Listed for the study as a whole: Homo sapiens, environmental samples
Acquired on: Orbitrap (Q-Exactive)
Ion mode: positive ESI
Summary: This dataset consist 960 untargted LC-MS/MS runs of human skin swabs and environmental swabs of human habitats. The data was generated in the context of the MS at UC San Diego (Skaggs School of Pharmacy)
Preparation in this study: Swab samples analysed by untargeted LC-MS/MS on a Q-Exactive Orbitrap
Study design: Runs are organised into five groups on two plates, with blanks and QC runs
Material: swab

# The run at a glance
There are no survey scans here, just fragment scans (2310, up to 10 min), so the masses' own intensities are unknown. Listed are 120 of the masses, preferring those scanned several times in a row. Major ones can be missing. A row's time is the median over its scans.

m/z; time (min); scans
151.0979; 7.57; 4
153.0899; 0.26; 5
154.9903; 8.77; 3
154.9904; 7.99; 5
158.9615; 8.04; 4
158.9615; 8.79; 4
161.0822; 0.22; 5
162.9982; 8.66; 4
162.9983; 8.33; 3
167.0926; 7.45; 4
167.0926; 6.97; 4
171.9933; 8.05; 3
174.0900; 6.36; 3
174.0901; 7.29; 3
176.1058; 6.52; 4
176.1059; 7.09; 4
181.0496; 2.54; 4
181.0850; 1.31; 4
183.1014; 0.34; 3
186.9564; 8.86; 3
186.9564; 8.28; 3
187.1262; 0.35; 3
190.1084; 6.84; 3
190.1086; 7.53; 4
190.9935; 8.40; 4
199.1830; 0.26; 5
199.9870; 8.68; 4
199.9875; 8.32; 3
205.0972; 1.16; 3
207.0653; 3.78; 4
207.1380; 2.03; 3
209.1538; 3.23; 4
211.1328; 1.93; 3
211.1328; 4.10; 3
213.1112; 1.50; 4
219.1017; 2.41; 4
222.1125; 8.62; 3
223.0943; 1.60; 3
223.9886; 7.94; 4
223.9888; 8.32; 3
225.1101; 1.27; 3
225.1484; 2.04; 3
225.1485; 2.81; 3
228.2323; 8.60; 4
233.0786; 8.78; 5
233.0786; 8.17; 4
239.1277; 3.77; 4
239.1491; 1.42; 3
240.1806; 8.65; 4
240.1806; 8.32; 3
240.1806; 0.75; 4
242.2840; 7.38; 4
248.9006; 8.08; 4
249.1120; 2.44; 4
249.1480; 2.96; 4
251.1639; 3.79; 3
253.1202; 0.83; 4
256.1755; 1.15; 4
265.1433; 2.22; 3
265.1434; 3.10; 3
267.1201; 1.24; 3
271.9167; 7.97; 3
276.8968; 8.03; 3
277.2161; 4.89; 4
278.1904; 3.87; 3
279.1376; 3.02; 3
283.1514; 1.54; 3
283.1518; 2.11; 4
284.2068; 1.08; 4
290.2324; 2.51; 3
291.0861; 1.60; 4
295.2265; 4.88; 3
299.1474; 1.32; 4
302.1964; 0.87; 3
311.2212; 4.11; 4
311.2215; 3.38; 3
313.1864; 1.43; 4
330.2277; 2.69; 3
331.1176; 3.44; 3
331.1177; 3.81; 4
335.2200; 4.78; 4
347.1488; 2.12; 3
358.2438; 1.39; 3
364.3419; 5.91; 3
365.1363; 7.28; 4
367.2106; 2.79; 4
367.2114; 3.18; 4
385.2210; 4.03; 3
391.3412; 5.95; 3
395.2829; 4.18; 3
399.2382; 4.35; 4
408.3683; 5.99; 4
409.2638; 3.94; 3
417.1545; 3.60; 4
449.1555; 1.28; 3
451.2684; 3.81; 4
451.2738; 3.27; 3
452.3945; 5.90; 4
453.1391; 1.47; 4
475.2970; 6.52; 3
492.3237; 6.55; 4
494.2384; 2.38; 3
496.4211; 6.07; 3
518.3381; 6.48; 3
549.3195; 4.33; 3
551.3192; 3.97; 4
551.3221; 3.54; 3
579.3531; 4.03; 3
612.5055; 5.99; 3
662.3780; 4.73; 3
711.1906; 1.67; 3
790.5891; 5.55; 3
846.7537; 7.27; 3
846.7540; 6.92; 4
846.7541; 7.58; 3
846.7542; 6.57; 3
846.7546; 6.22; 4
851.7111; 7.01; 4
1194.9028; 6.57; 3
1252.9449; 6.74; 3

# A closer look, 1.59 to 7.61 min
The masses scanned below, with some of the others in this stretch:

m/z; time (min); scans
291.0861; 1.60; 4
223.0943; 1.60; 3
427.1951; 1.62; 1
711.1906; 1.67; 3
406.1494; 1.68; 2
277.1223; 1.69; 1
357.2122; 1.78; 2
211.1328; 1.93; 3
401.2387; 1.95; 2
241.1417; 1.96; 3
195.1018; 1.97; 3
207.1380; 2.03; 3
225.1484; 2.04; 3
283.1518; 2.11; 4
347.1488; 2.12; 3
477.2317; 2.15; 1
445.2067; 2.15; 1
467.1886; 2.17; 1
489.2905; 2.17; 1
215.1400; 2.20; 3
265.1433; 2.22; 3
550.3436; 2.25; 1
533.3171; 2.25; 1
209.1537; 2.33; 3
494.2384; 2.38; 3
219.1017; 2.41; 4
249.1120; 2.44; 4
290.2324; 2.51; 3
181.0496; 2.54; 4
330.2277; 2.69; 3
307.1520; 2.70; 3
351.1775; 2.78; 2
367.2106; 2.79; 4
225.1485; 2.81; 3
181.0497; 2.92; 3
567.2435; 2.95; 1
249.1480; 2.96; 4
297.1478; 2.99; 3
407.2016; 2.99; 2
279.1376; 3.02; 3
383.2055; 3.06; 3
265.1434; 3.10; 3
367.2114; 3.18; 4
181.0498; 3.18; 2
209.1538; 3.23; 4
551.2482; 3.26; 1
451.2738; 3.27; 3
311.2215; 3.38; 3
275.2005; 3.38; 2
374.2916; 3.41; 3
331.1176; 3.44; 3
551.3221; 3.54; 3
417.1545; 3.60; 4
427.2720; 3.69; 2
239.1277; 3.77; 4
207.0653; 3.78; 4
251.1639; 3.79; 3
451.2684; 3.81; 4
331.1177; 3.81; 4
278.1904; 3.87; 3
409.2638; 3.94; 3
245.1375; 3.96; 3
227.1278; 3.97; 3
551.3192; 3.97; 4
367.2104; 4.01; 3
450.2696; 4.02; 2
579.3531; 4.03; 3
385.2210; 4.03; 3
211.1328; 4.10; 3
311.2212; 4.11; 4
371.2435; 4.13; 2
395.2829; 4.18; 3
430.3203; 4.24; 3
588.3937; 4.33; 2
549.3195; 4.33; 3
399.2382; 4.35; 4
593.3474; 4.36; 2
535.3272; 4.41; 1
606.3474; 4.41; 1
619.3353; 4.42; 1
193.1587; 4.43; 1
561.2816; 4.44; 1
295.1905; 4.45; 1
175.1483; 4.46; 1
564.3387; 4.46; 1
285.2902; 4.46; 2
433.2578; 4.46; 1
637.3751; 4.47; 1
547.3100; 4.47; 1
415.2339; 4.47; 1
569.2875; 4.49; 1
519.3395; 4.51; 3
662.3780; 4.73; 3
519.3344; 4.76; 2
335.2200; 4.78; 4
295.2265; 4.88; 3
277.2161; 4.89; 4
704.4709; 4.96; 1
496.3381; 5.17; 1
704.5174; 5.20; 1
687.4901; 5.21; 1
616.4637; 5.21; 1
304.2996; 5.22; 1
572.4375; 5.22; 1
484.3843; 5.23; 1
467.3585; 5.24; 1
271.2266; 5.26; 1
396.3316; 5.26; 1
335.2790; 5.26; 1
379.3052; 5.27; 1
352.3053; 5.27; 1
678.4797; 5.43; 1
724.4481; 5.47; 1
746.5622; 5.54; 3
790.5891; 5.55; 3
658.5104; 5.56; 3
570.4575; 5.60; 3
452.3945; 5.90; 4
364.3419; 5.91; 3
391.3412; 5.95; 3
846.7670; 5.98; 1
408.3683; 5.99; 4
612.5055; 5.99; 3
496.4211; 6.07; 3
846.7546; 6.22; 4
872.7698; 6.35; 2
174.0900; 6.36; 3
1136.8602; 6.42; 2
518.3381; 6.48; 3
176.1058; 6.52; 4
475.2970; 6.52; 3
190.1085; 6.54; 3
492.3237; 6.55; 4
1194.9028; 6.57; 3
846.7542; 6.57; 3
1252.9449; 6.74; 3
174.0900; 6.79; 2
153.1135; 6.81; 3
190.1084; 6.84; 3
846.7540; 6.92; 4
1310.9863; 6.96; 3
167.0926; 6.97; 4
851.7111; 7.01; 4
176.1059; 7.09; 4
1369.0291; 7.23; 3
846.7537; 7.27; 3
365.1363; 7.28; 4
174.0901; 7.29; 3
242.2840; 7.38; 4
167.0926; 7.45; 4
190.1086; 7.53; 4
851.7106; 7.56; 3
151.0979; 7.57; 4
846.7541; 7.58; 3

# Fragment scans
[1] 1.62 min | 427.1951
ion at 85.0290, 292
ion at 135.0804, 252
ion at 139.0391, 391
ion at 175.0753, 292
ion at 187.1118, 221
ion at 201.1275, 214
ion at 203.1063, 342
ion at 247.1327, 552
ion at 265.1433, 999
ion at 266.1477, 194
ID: Ion C21H31O9+, likely [M+H]+ of C21H30O9; structure open. Confidence 0.93.
Fragment ions: m/z 85.0290 C4H5O2+ | m/z 139.0391 C7H7O3+ | m/z 175.0753 C11H11O2+ | m/z 187.1118 C13H15O+ | m/z 201.1275 C14H17O+ | m/z 203.1063 C13H15O2+ | m/z 247.1327 C15H19O3+ | m/z 265.1433 C15H21O4+

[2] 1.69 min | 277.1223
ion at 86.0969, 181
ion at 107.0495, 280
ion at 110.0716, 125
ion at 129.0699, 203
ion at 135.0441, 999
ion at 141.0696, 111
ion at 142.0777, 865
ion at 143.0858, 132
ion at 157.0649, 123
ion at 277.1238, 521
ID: Formula only (level 4): ion C19H17O2+; adduct uncertain.
Fragment ions: m/z 107.0495 C7H7O+ | m/z 129.0699 C10H9+ | m/z 135.0441 C8H7O2+ | m/z 141.0696 C11H9+ | m/z 142.0777 C11H10+• | m/z 143.0858 C11H11+ | m/z 157.0649 C11H9O+ | m/z 277.1238 precursor

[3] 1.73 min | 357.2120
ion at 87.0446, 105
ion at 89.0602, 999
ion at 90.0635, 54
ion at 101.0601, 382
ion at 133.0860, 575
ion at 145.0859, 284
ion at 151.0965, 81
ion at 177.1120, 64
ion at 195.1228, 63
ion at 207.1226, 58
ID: The ion is C15H33O9+. Confidence 1.00.
Fragment ions: m/z 87.0446 C4H7O2+ | m/z 89.0602 C4H9O2+ | m/z 101.0601 C5H9O2+ | m/z 133.0860 C6H13O3+ | m/z 145.0859 C7H13O3+ | m/z 151.0965 C6H15O4+ | m/z 177.1120 C8H17O4+ | m/z 195.1228 C8H19O5+ | m/z 207.1226 C9H19O5+

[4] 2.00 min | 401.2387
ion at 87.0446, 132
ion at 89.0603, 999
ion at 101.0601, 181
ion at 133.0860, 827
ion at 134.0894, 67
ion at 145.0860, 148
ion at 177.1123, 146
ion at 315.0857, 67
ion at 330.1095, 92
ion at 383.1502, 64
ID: Ion C17H37O10+, likely [M+H]+ of C17H36O10; structure open. Confidence 0.95.
Fragment ions: m/z 87.0446 C4H7O2+ | m/z 89.0603 C4H9O2+ | m/z 101.0601 C5H9O2+ | m/z 133.0860 C6H13O3+ | m/z 145.0860 C7H13O3+ | m/z 177.1123 C8H17O4+
Candidates for C17H36O10 [M+H]+, with the chance of each: OCCOCCOCCOCCOCC(O)COCCOCCOCCO (in silico): 8% | OCCOCCOCCOCCOCC(CO)OCCOCCOCCO (in silico): 3% | not listed: 89%

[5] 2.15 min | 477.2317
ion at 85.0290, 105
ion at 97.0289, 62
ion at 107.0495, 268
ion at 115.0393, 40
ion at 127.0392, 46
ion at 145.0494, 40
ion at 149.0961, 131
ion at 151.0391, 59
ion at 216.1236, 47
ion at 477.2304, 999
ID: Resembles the [M+NH4]+ spectrum of 4-(4-Hydroxyphenyl)-2-butanyl 6-O-[(4xi)-alpha-L-threo-pentofuranosyl]-beta-D-glucopyranoside (CC(CCc1ccc(O)cc1)OC1OC(COC2OC(CO)C(O)C2O)C(O)C(O)C1O, m/z 478.2283); the precursor differs by +CH -N. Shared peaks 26, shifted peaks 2. Ion formula C22H37O11+. The link is tentative.
Fragment ions: m/z 85.0290 C4H5O2+ | m/z 97.0289 C5H5O2+ | m/z 107.0495 C7H7O+ | m/z 115.0393 C5H7O3+ | m/z 127.0392 C6H7O3+ | m/z 145.0494 C6H9O4+ | m/z 149.0961 C10H13O+ | m/z 477.2304 precursor

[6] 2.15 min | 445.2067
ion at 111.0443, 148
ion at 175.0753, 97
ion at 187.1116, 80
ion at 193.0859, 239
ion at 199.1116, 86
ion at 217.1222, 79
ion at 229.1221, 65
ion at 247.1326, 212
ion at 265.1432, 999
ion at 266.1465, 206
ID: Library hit: CC(C=CC1(O)C2(C)COC1(C)CC(OC1OC(CO)C(O)C(O)C1O)C2)=CC(=O)O; C21H32O10; [M+H]+. Stereochemistry is not determined.
Fragment ions: m/z 111.0443 C6H7O2+ | m/z 175.0753 C11H11O2+ | m/z 187.1116 C13H15O+ | m/z 193.0859 C11H13O3+ | m/z 199.1116 C14H15O+ | m/z 217.1222 C14H17O2+ | m/z 229.1221 C15H17O2+ | m/z 247.1326 C15H19O3+ | m/z 265.1432 C15H21O4+

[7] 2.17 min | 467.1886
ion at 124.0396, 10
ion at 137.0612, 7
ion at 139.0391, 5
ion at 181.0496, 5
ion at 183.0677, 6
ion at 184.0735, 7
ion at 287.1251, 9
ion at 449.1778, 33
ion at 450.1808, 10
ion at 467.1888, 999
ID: Appears at about the same time as scan 6, and together they fit one molecule, C21H32O10, as [M+H]+ there and [M+Na]+ here. The ion is then C21H32NaO10+.
Fragment ions: m/z 139.0391 C7H7O3+ | m/z 181.0496 C9H9O4+ | m/z 287.1251 C15H20NaO4+ | m/z 449.1778 C21H30NaO9+ (loss of H2O) | m/z 467.1888 precursor

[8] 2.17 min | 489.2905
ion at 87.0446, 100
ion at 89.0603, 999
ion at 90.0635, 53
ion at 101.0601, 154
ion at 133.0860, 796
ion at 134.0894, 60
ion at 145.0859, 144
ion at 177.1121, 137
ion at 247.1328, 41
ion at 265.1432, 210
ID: The ion is C21H45O12+. Confidence 0.97.
Fragment ions: m/z 87.0446 C4H7O2+ | m/z 89.0603 C4H9O2+ | m/z 101.0601 C5H9O2+ | m/z 133.0860 C6H13O3+ | m/z 145.0859 C7H13O3+ | m/z 177.1121 C8H17O4+ | m/z 247.1328 C15H19O3+ | m/z 265.1432 C15H21O4+

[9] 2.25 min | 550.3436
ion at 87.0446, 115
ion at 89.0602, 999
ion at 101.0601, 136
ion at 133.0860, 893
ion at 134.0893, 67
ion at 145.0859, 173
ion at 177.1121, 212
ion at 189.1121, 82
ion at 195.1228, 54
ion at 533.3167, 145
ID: [M+NH4]+ of C23H48O13; a weak lead is OCCOCCOCCOCC(COCCOCCO)(COCCOCCO)COCCOCCO or something close to it. Confidence 0.51.
Fragment ions: m/z 87.0446 C4H7O2+ | m/z 89.0602 C4H9O2+ | m/z 101.0601 C5H9O2+ | m/z 133.0860 C6H13O3+ | m/z 145.0859 C7H13O3+ | m/z 177.1121 C8H17O4+ | m/z 189.1121 C9H17O4+ | m/z 195.1228 C8H19O5+ | m/z 533.3167 C23H49O13+ (loss of NH3)

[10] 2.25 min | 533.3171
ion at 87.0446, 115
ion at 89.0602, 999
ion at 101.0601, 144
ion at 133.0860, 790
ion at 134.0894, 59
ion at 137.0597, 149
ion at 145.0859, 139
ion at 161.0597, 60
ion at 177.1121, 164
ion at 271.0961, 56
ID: Comes out with scan 9, and together they fit one molecule, C23H48O13, as [M+NH4]+ there and [M+H]+ here. So this ion is probably C23H49O13+.
Fragment ions: m/z 87.0446 C4H7O2+ | m/z 89.0602 C4H9O2+ | m/z 101.0601 C5H9O2+ | m/z 133.0860 C6H13O3+ | m/z 137.0597 C8H9O2+ | m/z 145.0859 C7H13O3+ | m/z 161.0597 C10H9O2+ | m/z 177.1121 C8H17O4+ | m/z 271.0961 C16H15O4+

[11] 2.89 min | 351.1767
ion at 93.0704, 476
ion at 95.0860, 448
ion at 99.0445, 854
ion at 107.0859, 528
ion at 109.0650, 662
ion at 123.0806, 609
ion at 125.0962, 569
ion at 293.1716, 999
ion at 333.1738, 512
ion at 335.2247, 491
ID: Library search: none. Tentative formulas, best first: C14H27N2O8+, score 0.11. By mass alone: 109.0650 C7H9O+, 107.0859 C8H11+, 99.0445 C5H7O2+, 95.0860 C7H11+, 93.0704 C7H9+.

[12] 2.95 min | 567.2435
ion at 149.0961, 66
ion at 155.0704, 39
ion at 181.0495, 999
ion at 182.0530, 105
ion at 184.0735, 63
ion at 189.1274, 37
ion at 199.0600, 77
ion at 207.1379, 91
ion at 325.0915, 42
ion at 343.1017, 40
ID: Best ion formula, uncertain: C28H39O12+. Confidence 0.83.
Fragment ions: m/z 149.0961 C10H13O+ | m/z 181.0495 C9H9O4+ | m/z 199.0600 C9H11O5+ | m/z 207.1379 C13H19O2+ | m/z 325.0915 C15H17O8+

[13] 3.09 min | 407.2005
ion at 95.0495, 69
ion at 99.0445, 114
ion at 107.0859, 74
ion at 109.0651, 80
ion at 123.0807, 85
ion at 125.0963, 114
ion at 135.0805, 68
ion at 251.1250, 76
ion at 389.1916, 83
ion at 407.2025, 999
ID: The ion is best explained as C29H27O2+.
Fragment ions: m/z 95.0495 C6H7O+ | m/z 99.0445 C5H7O2+ | m/z 107.0859 C8H11+ | m/z 109.0651 C7H9O+ | m/z 389.1916 C29H25O+ (loss of H2O) | m/z 407.2025 precursor

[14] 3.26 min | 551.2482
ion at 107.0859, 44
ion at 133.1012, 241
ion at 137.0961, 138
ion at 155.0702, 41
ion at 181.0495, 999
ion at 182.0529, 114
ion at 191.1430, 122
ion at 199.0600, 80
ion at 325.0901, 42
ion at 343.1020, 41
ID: Ion C28H39O11+, likely [M+H]+ of C28H38O11; structure open. Confidence 0.95.
Fragment ions: m/z 107.0859 C8H11+ | m/z 133.1012 C10H13+ | m/z 137.0961 C9H13O+ | m/z 155.0702 C8H11O3+ | m/z 181.0495 C9H9O4+ | m/z 191.1430 C13H19O+ | m/z 199.0600 C9H11O5+ | m/z 343.1020 C15H19O9+
Candidates for C28H38O11 [M+H]+, with the chance of each: COc1cc(C(=O)OCC2OC(OC(C)C=CC3C(C)=CC(=O)CC3(C)C)C(O)C(O)C2O)cc(OC)c1O (in silico): 22% | not listed: 78%

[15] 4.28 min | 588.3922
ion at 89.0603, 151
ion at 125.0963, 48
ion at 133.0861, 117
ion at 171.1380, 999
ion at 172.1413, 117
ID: [M+NH4]+ of C27H54O12; a weak lead is CCCCCCCC(=O)OCCOCCOCCOCCOCC(O)COCCOCCOCCOCCO or something close to it. Confidence 0.51.
Fragment ions: m/z 89.0603 C4H9O2+ | m/z 133.0861 C6H13O3+ | m/z 171.1380 C10H19O2+
Candidates for C27H54O12 [M+NH4]+, with the chance of each: CCCCCCCC(=O)OCCOCCOCCOCCOCC(O)COCCOCCOCCOCCO: 30% | CCCCCCCC(=O)OCCOCC(O)COCCOCCOCCOCCOCCOCCOCCO (in silico): 3% | not listed: 67%

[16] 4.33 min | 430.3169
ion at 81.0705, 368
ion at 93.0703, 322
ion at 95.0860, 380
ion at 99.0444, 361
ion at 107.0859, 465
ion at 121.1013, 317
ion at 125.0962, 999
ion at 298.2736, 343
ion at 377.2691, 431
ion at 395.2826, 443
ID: The ion is C23H44NO6+. Confidence 0.97.
Fragment ions: m/z 81.0705 C6H9+ | m/z 93.0703 C7H9+ | m/z 95.0860 C7H11+ | m/z 99.0444 C5H7O2+ | m/z 107.0859 C8H11+ | m/z 121.1013 C9H13+ | m/z 298.2736 C18H36NO2+ | m/z 377.2691 C23H37O4+ (loss of 2 H2O + NH3)

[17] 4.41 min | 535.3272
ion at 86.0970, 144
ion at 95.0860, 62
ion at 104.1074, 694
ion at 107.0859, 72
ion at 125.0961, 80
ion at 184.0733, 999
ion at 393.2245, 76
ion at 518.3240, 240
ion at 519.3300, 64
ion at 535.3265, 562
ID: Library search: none. No formula scored well. By mass alone: 107.0859 C8H11+, 104.1074 C5H14NO+, 95.0860 C7H11+, 86.0970 C5H12N+. Possible markers: 104.1074 (choline).

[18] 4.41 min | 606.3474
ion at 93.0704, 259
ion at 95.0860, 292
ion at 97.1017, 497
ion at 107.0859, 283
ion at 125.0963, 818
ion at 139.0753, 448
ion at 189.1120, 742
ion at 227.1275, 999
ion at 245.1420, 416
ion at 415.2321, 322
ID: Best ion formula, uncertain: C29H52NO12+. Confidence 0.81.
Fragment ions: m/z 93.0704 C7H9+ | m/z 95.0860 C7H11+ | m/z 97.1017 C7H13+ | m/z 107.0859 C8H11+ | m/z 139.0753 C8H11O2+ | m/z 189.1120 C9H17O4+ | m/z 227.1275 C12H19O4+ | m/z 245.1420 C15H19NO2+• | m/z 415.2321 C21H35O8+

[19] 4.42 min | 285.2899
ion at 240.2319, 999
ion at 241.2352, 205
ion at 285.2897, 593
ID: [M+H]+ of C17H36N2O; probably N-[3-(Dimethylamino)propyl]dodecanamide, CCCCCCCCCCCC(=O)NCCCN(C)C or a near isomer. Confidence 0.90. Class: Fatty Acyls.
Fragment ions: m/z 240.2319 C15H30NO+ (loss of C2H7N) | m/z 285.2897 precursor

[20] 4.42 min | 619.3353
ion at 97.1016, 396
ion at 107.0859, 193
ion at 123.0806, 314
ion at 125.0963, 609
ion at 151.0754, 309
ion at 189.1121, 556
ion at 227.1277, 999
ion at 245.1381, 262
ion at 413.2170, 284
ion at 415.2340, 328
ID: Best ion formula, uncertain: C30H51O13+.
Fragment ions: m/z 97.1016 C7H13+ | m/z 107.0859 C8H11+ | m/z 151.0754 C9H11O2+ | m/z 189.1121 C9H17O4+ | m/z 227.1277 C12H19O4+ | m/z 245.1381 C12H21O5+ | m/z 413.2170 C21H33O8+ | m/z 415.2340 C21H35O8+

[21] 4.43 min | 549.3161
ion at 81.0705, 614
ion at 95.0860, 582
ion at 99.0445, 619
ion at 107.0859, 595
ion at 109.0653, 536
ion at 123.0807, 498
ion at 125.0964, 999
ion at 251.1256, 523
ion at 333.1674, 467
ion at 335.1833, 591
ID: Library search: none. No formula scored well. By mass alone: 109.0653 C7H9O+, 107.0859 C8H11+, 99.0445 C5H7O2+, 95.0860 C7H11+, 81.0705 C6H9+.

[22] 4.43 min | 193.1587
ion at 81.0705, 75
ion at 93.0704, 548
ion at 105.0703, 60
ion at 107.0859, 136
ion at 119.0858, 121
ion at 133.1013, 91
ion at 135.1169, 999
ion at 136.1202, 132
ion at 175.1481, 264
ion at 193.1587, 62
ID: Ion C13H21O+, likely [M+H]+ of C13H20O; structure open. Confidence 0.79.
Fragment ions: m/z 81.0705 C6H9+ | m/z 93.0704 C7H9+ | m/z 105.0703 C8H9+ (loss of C5H12O) | m/z 107.0859 C8H11+ (loss of C5H10O) | m/z 119.0858 C9H11+ (loss of C4H10O) | m/z 133.1013 C10H13+ (loss of C3H8O) | m/z 135.1169 C10H15+ (loss of C3H6O) | m/z 175.1481 C13H19+ (loss of H2O) | m/z 193.1587 precursor
Candidates for C13H20O [M+H]+, with the chance of each: Ionone, CC(=O)C=CC1C(C)=CCCC1(C)C: 10% | 1-(3-methyl-6-prop-1-en-2-ylcyclohex-2-en-1-yl)propan-2-one, C=C(C)C1CCC(C)=CC1CC(C)=O: 5% | pseudoionone, CC(=O)C=CC=C(C)CCC=C(C)C: 4% | not listed: 81%

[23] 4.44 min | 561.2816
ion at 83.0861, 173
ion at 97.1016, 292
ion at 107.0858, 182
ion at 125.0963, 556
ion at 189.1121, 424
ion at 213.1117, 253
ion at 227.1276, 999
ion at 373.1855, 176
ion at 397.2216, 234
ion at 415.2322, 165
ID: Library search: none. Tentative formulas, best first: C29H41N2O9+, score 0.58. Under C29H41N2O9+: assigned product ions: 415.2322 C21H35O8+, 397.2216 C21H33O7+, 373.1855 C18H29O8+, 227.1276 C12H19O4+, 213.1117 C11H17O4+, 189.1121 C9H17O4+, 107.0858 C8H11+, 97.1016 C7H13+, 83.0861 C6H11+.

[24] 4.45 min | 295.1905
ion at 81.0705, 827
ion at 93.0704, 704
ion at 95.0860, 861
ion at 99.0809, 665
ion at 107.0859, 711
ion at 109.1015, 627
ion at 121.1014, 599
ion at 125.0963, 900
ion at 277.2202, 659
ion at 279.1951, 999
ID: Ion C17H27O4+, likely [M+H]+ of C17H26O4; structure open. Confidence 0.91.
Fragment ions: m/z 81.0705 C6H9+ | m/z 93.0704 C7H9+ | m/z 95.0860 C7H11+ | m/z 99.0809 C6H11O+ | m/z 107.0859 C8H11+ | m/z 109.1015 C8H13+ | m/z 121.1014 C9H13+

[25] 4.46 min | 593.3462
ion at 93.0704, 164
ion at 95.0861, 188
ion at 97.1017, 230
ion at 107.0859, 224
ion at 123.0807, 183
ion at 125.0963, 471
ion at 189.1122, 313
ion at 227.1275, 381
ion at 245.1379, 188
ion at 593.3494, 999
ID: Elutes with scan 15, and the two masses fit one molecule, C27H54O12, as [M+NH4]+ there and [M+Na]+ here. Going by this scan only: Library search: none. Tentative formulas, best first: C36H49O7+, score 0.46; C29H54O10P+, score 0.13. By mass alone: 107.0859 C8H11+, 97.1017 C7H13+, 95.0861 C7H11+, 93.0704 C7H9+.

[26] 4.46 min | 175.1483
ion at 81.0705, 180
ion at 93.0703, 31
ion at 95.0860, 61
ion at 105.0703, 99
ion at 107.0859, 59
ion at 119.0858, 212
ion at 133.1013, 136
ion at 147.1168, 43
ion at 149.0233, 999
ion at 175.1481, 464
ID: Comes out with scan 22, and together they fit one molecule, C13H20O, as [M+H]+ there and [M+H-H2O]+ here. That would make the ion C13H19+.

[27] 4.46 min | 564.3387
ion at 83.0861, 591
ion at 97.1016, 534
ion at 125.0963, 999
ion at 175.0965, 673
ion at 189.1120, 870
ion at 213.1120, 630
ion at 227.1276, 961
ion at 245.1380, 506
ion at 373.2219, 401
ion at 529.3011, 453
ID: Best ion formula, uncertain: C27H50NO11+.
Fragment ions: m/z 83.0861 C6H11+ | m/z 97.1016 C7H13+ | m/z 175.0965 C8H15O4+ | m/z 189.1120 C9H17O4+ | m/z 213.1120 C11H17O4+ | m/z 227.1276 C12H19O4+ | m/z 245.1380 C12H21O5+ | m/z 373.2219 C19H33O7+ | m/z 529.3011 C27H45O10+ (loss of H2O + NH3)

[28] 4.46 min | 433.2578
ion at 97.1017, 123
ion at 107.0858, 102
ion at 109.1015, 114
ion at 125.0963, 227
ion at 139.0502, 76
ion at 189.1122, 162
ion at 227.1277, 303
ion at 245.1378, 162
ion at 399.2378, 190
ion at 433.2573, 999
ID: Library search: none. No formula scored well. By mass alone: 139.0502 C6H7N2O2+, 109.1015 C8H13+, 107.0858 C8H11+, 97.1017 C7H13+.

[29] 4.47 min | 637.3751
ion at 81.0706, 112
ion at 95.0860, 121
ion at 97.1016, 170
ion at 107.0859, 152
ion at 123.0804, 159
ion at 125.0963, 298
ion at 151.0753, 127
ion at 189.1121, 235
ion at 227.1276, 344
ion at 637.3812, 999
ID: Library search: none. Tentative formulas, best first: C38H53O8+, score 0.19. By mass alone: 107.0859 C8H11+, 97.1016 C7H13+, 95.0860 C7H11+.

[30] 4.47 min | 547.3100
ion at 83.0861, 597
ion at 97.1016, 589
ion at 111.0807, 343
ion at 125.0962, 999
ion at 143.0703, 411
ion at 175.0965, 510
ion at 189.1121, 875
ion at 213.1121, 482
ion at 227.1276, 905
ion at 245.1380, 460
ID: Best ion formula, uncertain: C27H47O11+.
Fragment ions: m/z 83.0861 C6H11+ | m/z 97.1016 C7H13+ | m/z 111.0807 C7H11O+ | m/z 143.0703 C7H11O3+ | m/z 175.0965 C8H15O4+ | m/z 189.1121 C9H17O4+ | m/z 213.1121 C11H17O4+ | m/z 227.1276 C12H19O4+ | m/z 245.1380 C12H21O5+

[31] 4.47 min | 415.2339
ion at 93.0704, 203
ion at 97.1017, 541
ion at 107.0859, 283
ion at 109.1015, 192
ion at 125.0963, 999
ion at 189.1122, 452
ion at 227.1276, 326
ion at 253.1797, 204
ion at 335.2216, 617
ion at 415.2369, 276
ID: The ion is C21H35O8+. This scan alone may not settle the call. Confidence 0.90.
Fragment ions: m/z 93.0704 C7H9+ | m/z 97.1017 C7H13+ | m/z 107.0859 C8H11+ | m/z 109.1015 C8H13+ | m/z 189.1122 C9H17O4+ | m/z 227.1276 C12H19O4+ | m/z 253.1797 C15H25O3+ | m/z 335.2216 C20H31O4+ (loss of CH4O4) | m/z 415.2369 precursor

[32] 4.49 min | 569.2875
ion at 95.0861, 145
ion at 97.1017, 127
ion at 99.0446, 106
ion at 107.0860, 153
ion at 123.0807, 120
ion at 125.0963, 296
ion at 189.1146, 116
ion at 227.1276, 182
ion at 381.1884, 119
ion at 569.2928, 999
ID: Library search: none. No formula scored well. By mass alone: 107.0860 C8H11+, 99.0446 C5H7O2+, 97.1017 C7H13+, 95.0861 C7H11+.

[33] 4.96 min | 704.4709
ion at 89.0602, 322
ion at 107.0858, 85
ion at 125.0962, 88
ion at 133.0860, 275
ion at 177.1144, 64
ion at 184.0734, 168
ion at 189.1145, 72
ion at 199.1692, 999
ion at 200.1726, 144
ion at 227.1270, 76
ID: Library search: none. Tentative formulas, best first: C33H71NO12P+, score 0.17; C38H67NNaO9+, score 0.08. By mass alone: 133.0860 C6H13O3+, 107.0858 C8H11+, 89.0602 C4H9O2+. Possible markers: 133.0860 (polyethylene glycol unit), 89.0602 (polyethylene glycol unit).

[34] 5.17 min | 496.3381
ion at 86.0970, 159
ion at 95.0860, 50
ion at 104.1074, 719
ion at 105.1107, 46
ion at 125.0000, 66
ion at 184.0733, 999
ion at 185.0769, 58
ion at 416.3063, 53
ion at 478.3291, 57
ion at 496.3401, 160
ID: LPC 16:0, C24H50NO7P, [M+H]+; lysophosphatidylcholine by its class-specific fragments.
Fragment ions: m/z 86.0970 C5H12N+ | m/z 95.0860 C7H11+ | m/z 104.1074 C5H14NO+ | m/z 125.0000 C2H6O4P+ | m/z 184.0733 C5H15NO4P+ | m/z 478.3291 C24H49NO6P+ (loss of H2O) | m/z 496.3401 precursor

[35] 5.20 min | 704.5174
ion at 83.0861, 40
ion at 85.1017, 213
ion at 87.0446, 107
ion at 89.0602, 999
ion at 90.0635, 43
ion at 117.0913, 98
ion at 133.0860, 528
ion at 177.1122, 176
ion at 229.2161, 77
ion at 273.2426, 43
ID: [M+NH4]+ of C34H70O13; a weak lead is CCCCCCCCCCOCCOCCOCCOCCOCCOCCOCCOCCOCCOCCOCCOCCO or something close to it. Confidence 0.54. Class: Organooxygen compounds.
Fragment ions: m/z 85.1017 C6H13+ | m/z 87.0446 C4H7O2+ | m/z 89.0602 C4H9O2+ | m/z 117.0913 C6H13O2+ | m/z 133.0860 C6H13O3+ | m/z 177.1122 C8H17O4+ | m/z 229.2161 C14H29O2+ | m/z 273.2426 C16H33O3+

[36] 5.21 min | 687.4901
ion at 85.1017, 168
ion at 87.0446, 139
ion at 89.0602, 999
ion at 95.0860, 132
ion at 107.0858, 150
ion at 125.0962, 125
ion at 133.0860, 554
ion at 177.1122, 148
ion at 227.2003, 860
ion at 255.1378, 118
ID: Appears at about the same time as scan 35, and the two masses fit one molecule, C34H70O13, as [M+NH4]+ there and [M+H]+ here. The ion is then C34H71O13+.
Fragment ions: m/z 85.1017 C6H13+ | m/z 87.0446 C4H7O2+ | m/z 89.0602 C4H9O2+ | m/z 95.0860 C7H11+ | m/z 107.0858 C8H11+ | m/z 133.0860 C6H13O3+ | m/z 177.1122 C8H17O4+ | m/z 227.2003 C14H27O2+ | m/z 255.1378 C17H19O2+

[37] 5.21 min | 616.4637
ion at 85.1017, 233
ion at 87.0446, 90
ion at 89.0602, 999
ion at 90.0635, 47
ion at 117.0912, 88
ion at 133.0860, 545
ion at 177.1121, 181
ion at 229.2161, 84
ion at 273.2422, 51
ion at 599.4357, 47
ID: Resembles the [M+NH4]+ spectrum of Polidocanol (CCCCCCCCCCCCOCCOCCOCCOCCOCCOCCOCCOCCOCCO, m/z 600.4681); the precursor differs by +O. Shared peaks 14, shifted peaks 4. That gives C30H62O11 ([M+NH4]+). The scaffold is a hypothesis.
Fragment ions: m/z 85.1017 C6H13+ | m/z 87.0446 C4H7O2+ | m/z 89.0602 C4H9O2+ | m/z 117.0912 C6H13O2+ | m/z 133.0860 C6H13O3+ | m/z 177.1121 C8H17O4+ | m/z 229.2161 C14H29O2+ | m/z 273.2422 C16H33O3+ | m/z 599.4357 C30H63O11+ (loss of NH3)

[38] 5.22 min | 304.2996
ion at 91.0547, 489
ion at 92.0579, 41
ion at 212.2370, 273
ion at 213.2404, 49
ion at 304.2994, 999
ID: [M]+ of C21H38N: Benzododecinium, CCCCCCCCCCCC[N+](C)(C)Cc1ccccc1, or an isomer much like it. Confidence 0.97. Class: Benzene and substituted derivatives.
Fragment ions: m/z 91.0547 C7H7+ | m/z 212.2370 C14H30N+ (loss of C7H8) | m/z 304.2994 precursor

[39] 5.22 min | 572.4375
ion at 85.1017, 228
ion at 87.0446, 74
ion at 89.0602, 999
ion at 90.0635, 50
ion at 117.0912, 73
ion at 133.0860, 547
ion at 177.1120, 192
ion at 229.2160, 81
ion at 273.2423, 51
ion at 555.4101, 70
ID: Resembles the [M+NH4]+ spectrum of Polidocanol (CCCCCCCCCCCCOCCOCCOCCOCCOCCOCCOCCOCCOCCO, m/z 600.4681); the precursor differs by -C2H4. (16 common, 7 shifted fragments) Ion C28H62NO10+, neutral C28H58O10. Most simply C2H4 fewer (chain two carbons shorter), position undetermined. The scaffold is a hypothesis.
Fragment ions: m/z 85.1017 C6H13+ | m/z 87.0446 C4H7O2+ | m/z 89.0602 C4H9O2+ | m/z 117.0912 C6H13O2+ | m/z 133.0860 C6H13O3+ | m/z 177.1120 C8H17O4+ | m/z 229.2160 C14H29O2+ | m/z 273.2423 C16H33O3+ | m/z 555.4101 C28H59O10+ (loss of NH3)

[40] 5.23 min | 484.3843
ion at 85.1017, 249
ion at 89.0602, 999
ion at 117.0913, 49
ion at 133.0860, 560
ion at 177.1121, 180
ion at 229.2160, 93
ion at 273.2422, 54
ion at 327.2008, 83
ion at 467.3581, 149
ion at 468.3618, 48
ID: [M+NH4]+ of C24H50O8; a weak lead is CCCCCCCCCCOCCOCCOCCOCCOCCOCCOCCO or something close to it. Confidence 0.51. Class: Organooxygen compounds.
Fragment ions: m/z 85.1017 C6H13+ | m/z 89.0602 C4H9O2+ | m/z 117.0913 C6H13O2+ | m/z 133.0860 C6H13O3+ | m/z 177.1121 C8H17O4+ | m/z 229.2160 C14H29O2+ | m/z 327.2008 C14H31O8+ | m/z 467.3581 C24H51O8+ (loss of NH3)

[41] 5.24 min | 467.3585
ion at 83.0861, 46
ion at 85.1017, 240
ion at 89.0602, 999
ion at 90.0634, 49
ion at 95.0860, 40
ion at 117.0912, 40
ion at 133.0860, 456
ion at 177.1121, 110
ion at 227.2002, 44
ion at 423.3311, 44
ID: Appears at about the same time as scan 40, and the two masses fit one molecule, C24H50O8, as [M+NH4]+ there and [M+H]+ here. The ion is then C24H51O8+.
Fragment ions: m/z 83.0861 C6H11+ | m/z 85.1017 C6H13+ | m/z 89.0602 C4H9O2+ | m/z 117.0912 C6H13O2+ | m/z 133.0860 C6H13O3+ | m/z 177.1121 C8H17O4+ | m/z 227.2002 C14H27O2+ | m/z 423.3311 C22H47O7+ (loss of C2H4O)
Candidates for C24H50O8 [M+H]+, with the chance of each: CCCCCCCCCCOCCOCCOCCOCCOCCOCCOCCO: 47% | not listed: 53%

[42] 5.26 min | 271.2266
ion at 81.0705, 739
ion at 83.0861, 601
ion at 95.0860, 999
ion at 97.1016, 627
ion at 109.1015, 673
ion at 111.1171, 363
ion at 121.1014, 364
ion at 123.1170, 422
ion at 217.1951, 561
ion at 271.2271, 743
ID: Ion C16H31O3+, likely [M+H]+ of C16H30O3; structure open. Confidence 0.93.
Fragment ions: m/z 81.0705 C6H9+ | m/z 83.0861 C6H11+ | m/z 95.0860 C7H11+ | m/z 97.1016 C7H13+ | m/z 109.1015 C8H13+ | m/z 111.1171 C8H15+ | m/z 121.1014 C9H13+ | m/z 123.1170 C9H15+ | m/z 217.1951 C16H25+ (loss of 3 H2O) | m/z 271.2271 precursor

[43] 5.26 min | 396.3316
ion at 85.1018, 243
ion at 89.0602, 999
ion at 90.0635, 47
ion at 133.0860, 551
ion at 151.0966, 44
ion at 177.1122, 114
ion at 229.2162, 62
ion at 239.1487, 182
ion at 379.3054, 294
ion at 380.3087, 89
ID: Ion C20H46NO6+, likely [M+NH4]+ of C20H42O6; structure open. Confidence 0.97.
Fragment ions: m/z 85.1018 C6H13+ | m/z 89.0602 C4H9O2+ | m/z 133.0860 C6H13O3+ | m/z 151.0966 C6H15O4+ | m/z 177.1122 C8H17O4+ | m/z 239.1487 C10H23O6+ | m/z 379.3054 C20H43O6+ (loss of NH3)
Candidates for C20H42O6 [M+NH4]+, with the chance of each: 2-[2-[2-[2-(2-decoxyethoxy)ethoxy]ethoxy]ethoxy]ethanol, CCCCCCCCCCOCCOCCOCCOCCOCCO: 52% | CCCCC(C)CCCCOCCOCCOCCOCCOCCO: 6% | CCCCCCC(C)CCOCCOCCOCCOCCOCCO: 5% | CC(C)CCCCCCCOCCOCCOCCOCCOCCO: 4% | CCCCCC(C)CCCOCCOCCOCCOCCOCCO: 4% | not listed: 29%

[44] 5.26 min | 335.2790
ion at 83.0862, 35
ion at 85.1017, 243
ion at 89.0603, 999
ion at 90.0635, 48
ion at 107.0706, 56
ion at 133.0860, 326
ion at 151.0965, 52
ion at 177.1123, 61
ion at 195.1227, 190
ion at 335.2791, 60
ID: The ion is C18H39O5+. Confidence 1.00.
Fragment ions: m/z 85.1017 C6H13+ | m/z 107.0706 C4H11O3+ | m/z 151.0965 C6H15O4+ | m/z 195.1227 C8H19O5+ | m/z 335.2791 precursor

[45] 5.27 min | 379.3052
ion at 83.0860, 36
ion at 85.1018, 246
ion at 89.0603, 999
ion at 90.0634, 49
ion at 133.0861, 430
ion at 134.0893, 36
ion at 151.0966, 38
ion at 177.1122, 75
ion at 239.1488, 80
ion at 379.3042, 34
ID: Elutes with scan 43, and together they fit one molecule, C20H42O6, as [M+NH4]+ there and [M+H]+ here. So this ion is probably C20H43O6+.
Fragment ions: m/z 85.1018 C6H13+ | m/z 89.0603 C4H9O2+ | m/z 133.0861 C6H13O3+ | m/z 177.1122 C8H17O4+ | m/z 239.1488 C10H23O6+ | m/z 379.3042 precursor

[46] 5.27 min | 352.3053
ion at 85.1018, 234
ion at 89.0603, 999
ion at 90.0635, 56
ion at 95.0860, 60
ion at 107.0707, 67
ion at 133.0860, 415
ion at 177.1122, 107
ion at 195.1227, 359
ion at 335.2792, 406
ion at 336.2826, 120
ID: Ion C18H42NO5+, likely [M+NH4]+ of C18H38O5; structure open. Confidence 0.97.
Fragment ions: m/z 85.1018 C6H13+ | m/z 95.0860 C7H11+ | m/z 107.0707 C4H11O3+ | m/z 195.1227 C8H19O5+ | m/z 335.2792 C18H39O5+ (loss of NH3)
Candidates for C18H38O5 [M+NH4]+, with the chance of each: 2-[2-[2-(2-decoxyethoxy)ethoxy]ethoxy]ethanol, CCCCCCCCCCOCCOCCOCCOCCO: 37% | 2-[2-[2-[2-(8-methylnonoxy)ethoxy]ethoxy]ethoxy]ethanol, CC(C)CCCCCCCOCCOCCOCCOCCO: 5% | not listed: 58%

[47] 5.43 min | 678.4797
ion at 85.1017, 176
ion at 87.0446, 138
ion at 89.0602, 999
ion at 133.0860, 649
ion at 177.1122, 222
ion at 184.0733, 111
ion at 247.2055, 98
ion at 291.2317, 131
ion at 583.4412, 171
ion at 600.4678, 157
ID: Level 3: related to the [M+NH4]+ ion of Nonoxynol-9, CCCCCCCCCc1ccc(OCCOCCOCCOCCOCCOCCOCCOCCOCCO)cc1, with +C2H4O (+44.0262 Da). 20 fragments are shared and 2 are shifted. Ion C35H68NO11+, neutral C35H64O11. The scaffold is a hypothesis.
Fragment ions: m/z 85.1017 C6H13+ | m/z 87.0446 C4H7O2+ | m/z 89.0602 C4H9O2+ | m/z 133.0860 C6H13O3+ | m/z 177.1122 C8H17O4+ | m/z 247.2055 C17H27O+ | m/z 291.2317 C19H31O2+

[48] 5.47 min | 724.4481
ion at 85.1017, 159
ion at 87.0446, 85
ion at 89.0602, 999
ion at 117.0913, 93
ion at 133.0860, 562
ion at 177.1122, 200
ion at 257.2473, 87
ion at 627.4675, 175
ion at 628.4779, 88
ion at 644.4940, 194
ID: [M+NH4]+ of C32H66O14S; a weak lead is CCCCCCCCCCCCOCCOCCOCCOCCOCCOCCOCCOCCOCCOCCOS(=O)(=O)O or something close to it. Confidence 0.65.
Fragment ions: m/z 85.1017 C6H13+ | m/z 87.0446 C4H7O2+ | m/z 89.0602 C4H9O2+ | m/z 117.0913 C6H13O2+ | m/z 133.0860 C6H13O3+ | m/z 177.1122 C8H17O4+ | m/z 257.2473 C16H33O2+ | m/z 627.4675 C32H67O11+ (loss of H3NO3S)

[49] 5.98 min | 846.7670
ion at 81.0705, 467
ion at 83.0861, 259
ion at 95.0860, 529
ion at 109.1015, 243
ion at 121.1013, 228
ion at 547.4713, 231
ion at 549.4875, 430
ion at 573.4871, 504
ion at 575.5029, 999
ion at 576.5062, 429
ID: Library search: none. No formula scored well. By mass alone: 121.1013 C9H13+, 109.1015 C8H13+, 95.0860 C7H11+, 83.0861 C6H11+, 81.0705 C6H9+.

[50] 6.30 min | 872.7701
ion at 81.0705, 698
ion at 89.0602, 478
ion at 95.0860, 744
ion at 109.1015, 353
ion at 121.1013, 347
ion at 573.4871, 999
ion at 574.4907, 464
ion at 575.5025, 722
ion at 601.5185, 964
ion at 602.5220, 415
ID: [M+NH4]+ of TG 52:4, C55H98O6 (rule-based lipid annotation).
Fragment ions: m/z 81.0705 C6H9+ | m/z 95.0860 C7H11+ | m/z 109.1015 C8H13+ | m/z 121.1013 C9H13+ | m/z 573.4871 C37H65O4+ | m/z 575.5025 C37H67O4+ | m/z 601.5185 C39H69O4+

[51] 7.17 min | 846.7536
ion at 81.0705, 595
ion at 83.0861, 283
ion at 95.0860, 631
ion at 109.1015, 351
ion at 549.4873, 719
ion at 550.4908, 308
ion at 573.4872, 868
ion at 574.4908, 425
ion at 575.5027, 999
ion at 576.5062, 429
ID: triacylglycerol; TG 50:3; C53H96O6; [M+NH4]+.
Fragment ions: m/z 81.0705 C6H9+ | m/z 83.0861 C6H11+ | m/z 95.0860 C7H11+ | m/z 109.1015 C8H13+ | m/z 549.4873 C35H65O4+ | m/z 573.4872 C37H65O4+ | m/z 575.5027 C37H67O4+

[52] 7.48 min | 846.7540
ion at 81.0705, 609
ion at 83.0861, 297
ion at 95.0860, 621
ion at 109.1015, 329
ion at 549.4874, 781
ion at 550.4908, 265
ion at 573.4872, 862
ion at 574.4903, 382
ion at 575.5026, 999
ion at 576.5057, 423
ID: Level 3: TG 50:3 | C53H96O6 | [M+NH4]+.
Fragment ions: m/z 81.0705 C6H9+ | m/z 83.0861 C6H11+ | m/z 95.0860 C7H11+ | m/z 109.1015 C8H13+ | m/z 549.4874 C35H65O4+ | m/z 573.4872 C37H65O4+ | m/z 575.5026 C37H67O4+

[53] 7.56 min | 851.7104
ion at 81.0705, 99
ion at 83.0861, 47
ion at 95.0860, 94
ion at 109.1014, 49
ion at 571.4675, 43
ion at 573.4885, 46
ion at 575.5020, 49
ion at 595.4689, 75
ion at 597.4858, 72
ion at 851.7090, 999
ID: Elutes with scan 52, and together they fit one molecule, C53H96O6, as [M+NH4]+ there and [M+Na]+ here. The ion is then C53H96NaO6+.
Fragment ions: m/z 81.0705 C6H9+ | m/z 83.0861 C6H11+ | m/z 95.0860 C7H11+ | m/z 109.1014 C8H13+ | m/z 573.4885 C37H65O4+ | m/z 595.4689 C37H64NaO4+ | m/z 851.7090 precursor

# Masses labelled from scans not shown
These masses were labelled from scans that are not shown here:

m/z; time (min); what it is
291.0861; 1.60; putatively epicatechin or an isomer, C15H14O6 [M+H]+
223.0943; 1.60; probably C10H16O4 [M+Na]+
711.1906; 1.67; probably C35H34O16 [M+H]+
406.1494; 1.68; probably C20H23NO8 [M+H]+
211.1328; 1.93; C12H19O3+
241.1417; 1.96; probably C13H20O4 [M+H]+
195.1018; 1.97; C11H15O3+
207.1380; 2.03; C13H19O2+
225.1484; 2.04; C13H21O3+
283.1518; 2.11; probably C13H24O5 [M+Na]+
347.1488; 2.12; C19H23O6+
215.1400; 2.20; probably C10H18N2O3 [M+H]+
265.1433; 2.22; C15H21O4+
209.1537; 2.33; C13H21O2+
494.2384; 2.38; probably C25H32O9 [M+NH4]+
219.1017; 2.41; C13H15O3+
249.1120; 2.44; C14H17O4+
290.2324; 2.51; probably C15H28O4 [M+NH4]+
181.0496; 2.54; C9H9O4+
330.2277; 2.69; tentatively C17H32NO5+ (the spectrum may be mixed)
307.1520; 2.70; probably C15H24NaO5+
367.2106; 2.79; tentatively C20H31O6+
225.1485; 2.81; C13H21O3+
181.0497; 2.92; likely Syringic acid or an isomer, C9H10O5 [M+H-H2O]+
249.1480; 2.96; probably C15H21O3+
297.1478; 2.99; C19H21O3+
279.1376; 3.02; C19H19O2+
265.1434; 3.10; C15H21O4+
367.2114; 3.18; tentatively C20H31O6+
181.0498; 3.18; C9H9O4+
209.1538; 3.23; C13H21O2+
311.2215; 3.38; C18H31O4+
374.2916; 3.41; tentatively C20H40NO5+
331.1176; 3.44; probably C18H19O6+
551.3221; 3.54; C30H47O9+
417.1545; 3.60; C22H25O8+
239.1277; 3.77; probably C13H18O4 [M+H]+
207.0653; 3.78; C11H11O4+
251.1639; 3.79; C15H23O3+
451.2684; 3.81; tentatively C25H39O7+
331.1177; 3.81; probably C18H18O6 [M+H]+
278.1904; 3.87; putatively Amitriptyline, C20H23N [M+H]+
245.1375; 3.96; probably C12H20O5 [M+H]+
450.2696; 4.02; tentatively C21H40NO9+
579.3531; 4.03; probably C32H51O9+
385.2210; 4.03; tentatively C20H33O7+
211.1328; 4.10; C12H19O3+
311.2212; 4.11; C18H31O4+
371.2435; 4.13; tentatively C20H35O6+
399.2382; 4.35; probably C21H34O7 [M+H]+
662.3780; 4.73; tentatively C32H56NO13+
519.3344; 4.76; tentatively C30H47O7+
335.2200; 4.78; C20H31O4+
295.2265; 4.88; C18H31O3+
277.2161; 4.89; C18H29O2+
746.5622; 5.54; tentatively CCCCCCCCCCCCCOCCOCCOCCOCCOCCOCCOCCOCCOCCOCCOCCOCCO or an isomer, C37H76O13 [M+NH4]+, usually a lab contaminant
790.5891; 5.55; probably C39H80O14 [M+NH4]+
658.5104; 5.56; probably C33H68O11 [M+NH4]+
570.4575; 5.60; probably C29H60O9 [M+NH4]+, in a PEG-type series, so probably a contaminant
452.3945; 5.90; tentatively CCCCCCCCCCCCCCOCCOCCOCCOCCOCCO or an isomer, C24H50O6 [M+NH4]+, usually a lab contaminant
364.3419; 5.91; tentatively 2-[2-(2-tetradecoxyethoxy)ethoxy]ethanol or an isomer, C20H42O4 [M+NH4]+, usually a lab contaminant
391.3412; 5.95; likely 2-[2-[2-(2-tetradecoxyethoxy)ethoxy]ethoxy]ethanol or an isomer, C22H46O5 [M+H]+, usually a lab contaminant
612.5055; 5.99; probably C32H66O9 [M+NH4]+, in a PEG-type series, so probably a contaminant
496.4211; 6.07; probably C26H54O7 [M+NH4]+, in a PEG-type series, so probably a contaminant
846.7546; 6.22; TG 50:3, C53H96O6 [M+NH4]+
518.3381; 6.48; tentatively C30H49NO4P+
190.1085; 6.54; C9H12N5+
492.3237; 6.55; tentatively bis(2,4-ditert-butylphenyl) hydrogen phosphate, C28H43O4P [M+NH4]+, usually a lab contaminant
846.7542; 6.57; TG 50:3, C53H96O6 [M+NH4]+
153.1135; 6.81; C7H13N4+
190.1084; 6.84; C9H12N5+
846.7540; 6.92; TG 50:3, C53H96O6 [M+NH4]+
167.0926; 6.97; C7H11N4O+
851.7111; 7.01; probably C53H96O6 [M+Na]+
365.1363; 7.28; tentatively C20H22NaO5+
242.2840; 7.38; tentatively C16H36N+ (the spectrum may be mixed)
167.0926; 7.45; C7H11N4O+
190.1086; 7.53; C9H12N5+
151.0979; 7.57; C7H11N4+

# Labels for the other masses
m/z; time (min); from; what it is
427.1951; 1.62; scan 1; probably C21H30O9 [M+H]+
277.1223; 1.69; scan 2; C19H17O2+
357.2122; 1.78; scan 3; C15H33O9+, in a PEG-type series, so probably a contaminant
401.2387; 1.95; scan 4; probably C17H36O10 [M+H]+, in a PEG-type series, so probably a contaminant
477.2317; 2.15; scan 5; C22H37O11+
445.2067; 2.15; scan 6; putatively CC(C=CC1(O)C2(C)COC1(C)CC(OC1OC(CO)C(O)C(O)C1O)C2)=CC(=O)O or an isomer, C21H32O10 [M+H]+
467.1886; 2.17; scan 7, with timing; probably [M+Na]+ of the molecule that gives 445.2067 (C21H32O10)
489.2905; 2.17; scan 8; C21H45O12+, in a PEG-type series, so probably a contaminant
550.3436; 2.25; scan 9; tentatively OCCOCCOCCOCC(COCCOCCO)(COCCOCCO)COCCOCCO or an isomer, C23H48O13 [M+NH4]+, usually a lab contaminant
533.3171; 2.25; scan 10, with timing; probably [M+H]+ of the molecule that gives 550.3436 (tentatively OCCOCCOCCOCC(COCCOCCO)(COCCOCCO)COCCOCCO or an isomer), usually a lab contaminant
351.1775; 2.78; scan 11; unlabelled
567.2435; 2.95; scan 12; tentatively C28H39O12+
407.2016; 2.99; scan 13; C29H27O2+
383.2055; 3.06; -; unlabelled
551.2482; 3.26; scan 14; probably C28H38O11 [M+H]+
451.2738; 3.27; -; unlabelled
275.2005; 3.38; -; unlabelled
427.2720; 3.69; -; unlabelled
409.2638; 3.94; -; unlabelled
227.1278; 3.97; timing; probably [M+H-H2O]+ of the molecule that gives 245.1375 (C12H20O5)
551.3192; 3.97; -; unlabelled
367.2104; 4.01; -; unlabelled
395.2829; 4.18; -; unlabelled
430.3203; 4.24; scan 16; C23H44NO6+
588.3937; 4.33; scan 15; tentatively CCCCCCCC(=O)OCCOCCOCCOCCOCC(O)COCCOCCOCCOCCO or an isomer, C27H54O12 [M+NH4]+, usually a lab contaminant
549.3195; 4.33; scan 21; unlabelled
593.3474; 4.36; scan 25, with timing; probably [M+Na]+ of the molecule that gives 588.3937 (tentatively CCCCCCCC(=O)OCCOCCOCCOCCOCC(O)COCCOCCOCCOCCO or an isomer), usually a lab contaminant
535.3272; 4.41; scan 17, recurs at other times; unlabelled (perhaps background, or a peak's tail)
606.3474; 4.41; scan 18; tentatively C29H52NO12+
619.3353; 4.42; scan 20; tentatively C30H51O13+
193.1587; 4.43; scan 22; probably C13H20O [M+H]+
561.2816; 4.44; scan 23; unlabelled
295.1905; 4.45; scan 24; probably C17H26O4 [M+H]+
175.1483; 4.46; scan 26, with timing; probably [M+H-H2O]+ of the molecule that gives 193.1587 (C13H20O)
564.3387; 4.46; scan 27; tentatively C27H50NO11+
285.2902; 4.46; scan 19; likely N-[3-(Dimethylamino)propyl]dodecanamide or an isomer, C17H36N2O [M+H]+, usually a lab contaminant
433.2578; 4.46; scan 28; unlabelled
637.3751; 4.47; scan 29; unlabelled
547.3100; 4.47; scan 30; tentatively C27H47O11+
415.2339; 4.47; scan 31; probably C21H35O8+
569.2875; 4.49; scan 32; unlabelled
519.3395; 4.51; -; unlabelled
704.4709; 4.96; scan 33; unlabelled
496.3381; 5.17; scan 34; LPC 16:0, C24H50NO7P [M+H]+
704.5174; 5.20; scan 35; tentatively CCCCCCCCCCOCCOCCOCCOCCOCCOCCOCCOCCOCCOCCOCCOCCO or an isomer, C34H70O13 [M+NH4]+, usually a lab contaminant
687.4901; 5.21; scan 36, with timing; probably [M+H]+ of the molecule that gives 704.5174 (C34H70O13), usually a lab contaminant
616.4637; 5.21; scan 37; probably C30H62O11 [M+NH4]+, in a PEG-type series, so probably a contaminant
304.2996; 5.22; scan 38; Benzododecinium or an isomer, C21H38N [M]+, usually a lab contaminant
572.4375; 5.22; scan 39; probably C28H58O10 [M+NH4]+, in a PEG-type series, so probably a contaminant
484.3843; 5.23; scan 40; tentatively CCCCCCCCCCOCCOCCOCCOCCOCCOCCOCCO or an isomer, C24H50O8 [M+NH4]+, usually a lab contaminant
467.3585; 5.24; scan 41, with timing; probably [M+H]+ of the molecule that gives 484.3843 (tentatively CCCCCCCCCCOCCOCCOCCOCCOCCOCCOCCO or an isomer), usually a lab contaminant
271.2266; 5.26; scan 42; probably C16H30O3 [M+H]+
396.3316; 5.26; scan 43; probably C20H42O6 [M+NH4]+, in a PEG-type series, so probably a contaminant
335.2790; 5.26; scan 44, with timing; probably [M+H]+ of the molecule that gives 352.3053 (C18H38O5), in a PEG-type series, so probably a contaminant
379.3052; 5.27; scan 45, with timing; probably [M+H]+ of the molecule that gives 396.3316 (C20H42O6), in a PEG-type series, so probably a contaminant
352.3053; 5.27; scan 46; probably C18H38O5 [M+NH4]+, in a PEG-type series, so probably a contaminant
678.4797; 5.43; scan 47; probably C35H64O11 [M+NH4]+
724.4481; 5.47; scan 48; tentatively CCCCCCCCCCCCOCCOCCOCCOCCOCCOCCOCCOCCOCCOCCOS(=O)(=O)O or an isomer, C32H66O14S [M+NH4]+, usually a lab contaminant
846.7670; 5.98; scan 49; unlabelled
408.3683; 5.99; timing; probably [M+NH4]+ of the molecule that gives 391.3412 (C22H46O5), usually a lab contaminant
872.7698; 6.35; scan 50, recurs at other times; TG 52:4, C55H98O6 [M+NH4]+ (perhaps background, or a peak's tail)
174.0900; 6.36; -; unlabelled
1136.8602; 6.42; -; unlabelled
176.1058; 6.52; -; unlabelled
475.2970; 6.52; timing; probably [M+H]+ of the molecule that gives 492.3237 (C28H43O4P), usually a lab contaminant
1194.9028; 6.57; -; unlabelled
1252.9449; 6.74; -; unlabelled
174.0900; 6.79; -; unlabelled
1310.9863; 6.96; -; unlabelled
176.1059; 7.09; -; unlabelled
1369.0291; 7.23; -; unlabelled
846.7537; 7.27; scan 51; TG 50:3, C53H96O6 [M+NH4]+
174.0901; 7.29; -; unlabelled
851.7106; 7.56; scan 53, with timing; probably [M+Na]+ of the molecule that gives 846.7541 (TG 50:3)
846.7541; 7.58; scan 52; TG 50:3, C53H96O6 [M+NH4]+

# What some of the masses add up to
- At 2.15 min, 2 masses probably come from one molecule, putatively CC(C=CC1(O)C2(C)COC1(C)CC(OC1OC(CO)C(O)C(O)C1O)C2)=CC(=O)O or an isomer (C21H32O10): 445.2067 [M+H]+ and 467.1886 [M+Na]+.
- At 2.25 min, 2 masses probably come from one molecule, tentatively OCCOCCOCCOCC(COCCOCCO)(COCCOCCO)COCCOCCO or an isomer (C23H48O13), usually a lab contaminant: 550.3436 [M+NH4]+ and 533.3171 [M+H]+.
- At 3.96 min, 2 masses probably come from one molecule, C12H20O5: 245.1375 [M+H]+ and 227.1278 [M+H-H2O]+.
- At 4.33 min, 2 masses probably come from one molecule, tentatively CCCCCCCC(=O)OCCOCCOCCOCCOCC(O)COCCOCCOCCOCCO or an isomer (C27H54O12), usually a lab contaminant: 588.3937 [M+NH4]+ and 593.3474 [M+Na]+.
- At 4.43 min, 2 masses probably come from one molecule, C13H20O: 193.1587 [M+H]+ and 175.1483 [M+H-H2O]+.
- At 5.20 min, 2 masses probably come from one molecule, tentatively CCCCCCCCCCOCCOCCOCCOCCOCCOCCOCCOCCOCCOCCOCCOCCO or an isomer (C34H70O13), usually a lab contaminant: 704.5174 [M+NH4]+ and 687.4901 [M+H]+.
- At 5.23 min, 2 masses probably come from one molecule, tentatively CCCCCCCCCCOCCOCCOCCOCCOCCOCCOCCO or an isomer (C24H50O8), usually a lab contaminant: 484.3843 [M+NH4]+ and 467.3585 [M+H]+.
- At 5.26 min, 2 masses probably come from one molecule, C20H42O6, in a PEG-type series, so probably a contaminant: 396.3316 [M+NH4]+ and 379.3052 [M+H]+.
- At 5.27 min, 2 masses probably come from one molecule, C18H38O5, in a PEG-type series, so probably a contaminant: 352.3053 [M+NH4]+ and 335.2790 [M+H]+.
- At 5.95 min, 2 masses probably come from one molecule, likely 2-[2-[2-(2-tetradecoxyethoxy)ethoxy]ethoxy]ethanol or an isomer (C22H46O5), usually a lab contaminant: 391.3412 [M+H]+ and 408.3683 [M+NH4]+.
- At 6.55 min, 2 masses probably come from one molecule, tentatively bis(2,4-ditert-butylphenyl) hydrogen phosphate (C28H43O4P), usually a lab contaminant: 492.3237 [M+NH4]+ and 475.2970 [M+H]+.
- At 7.58 min, 2 masses probably come from one molecule, TG 50:3 (C53H96O6): 846.7541 [M+NH4]+ and 851.7106 [M+Na]+.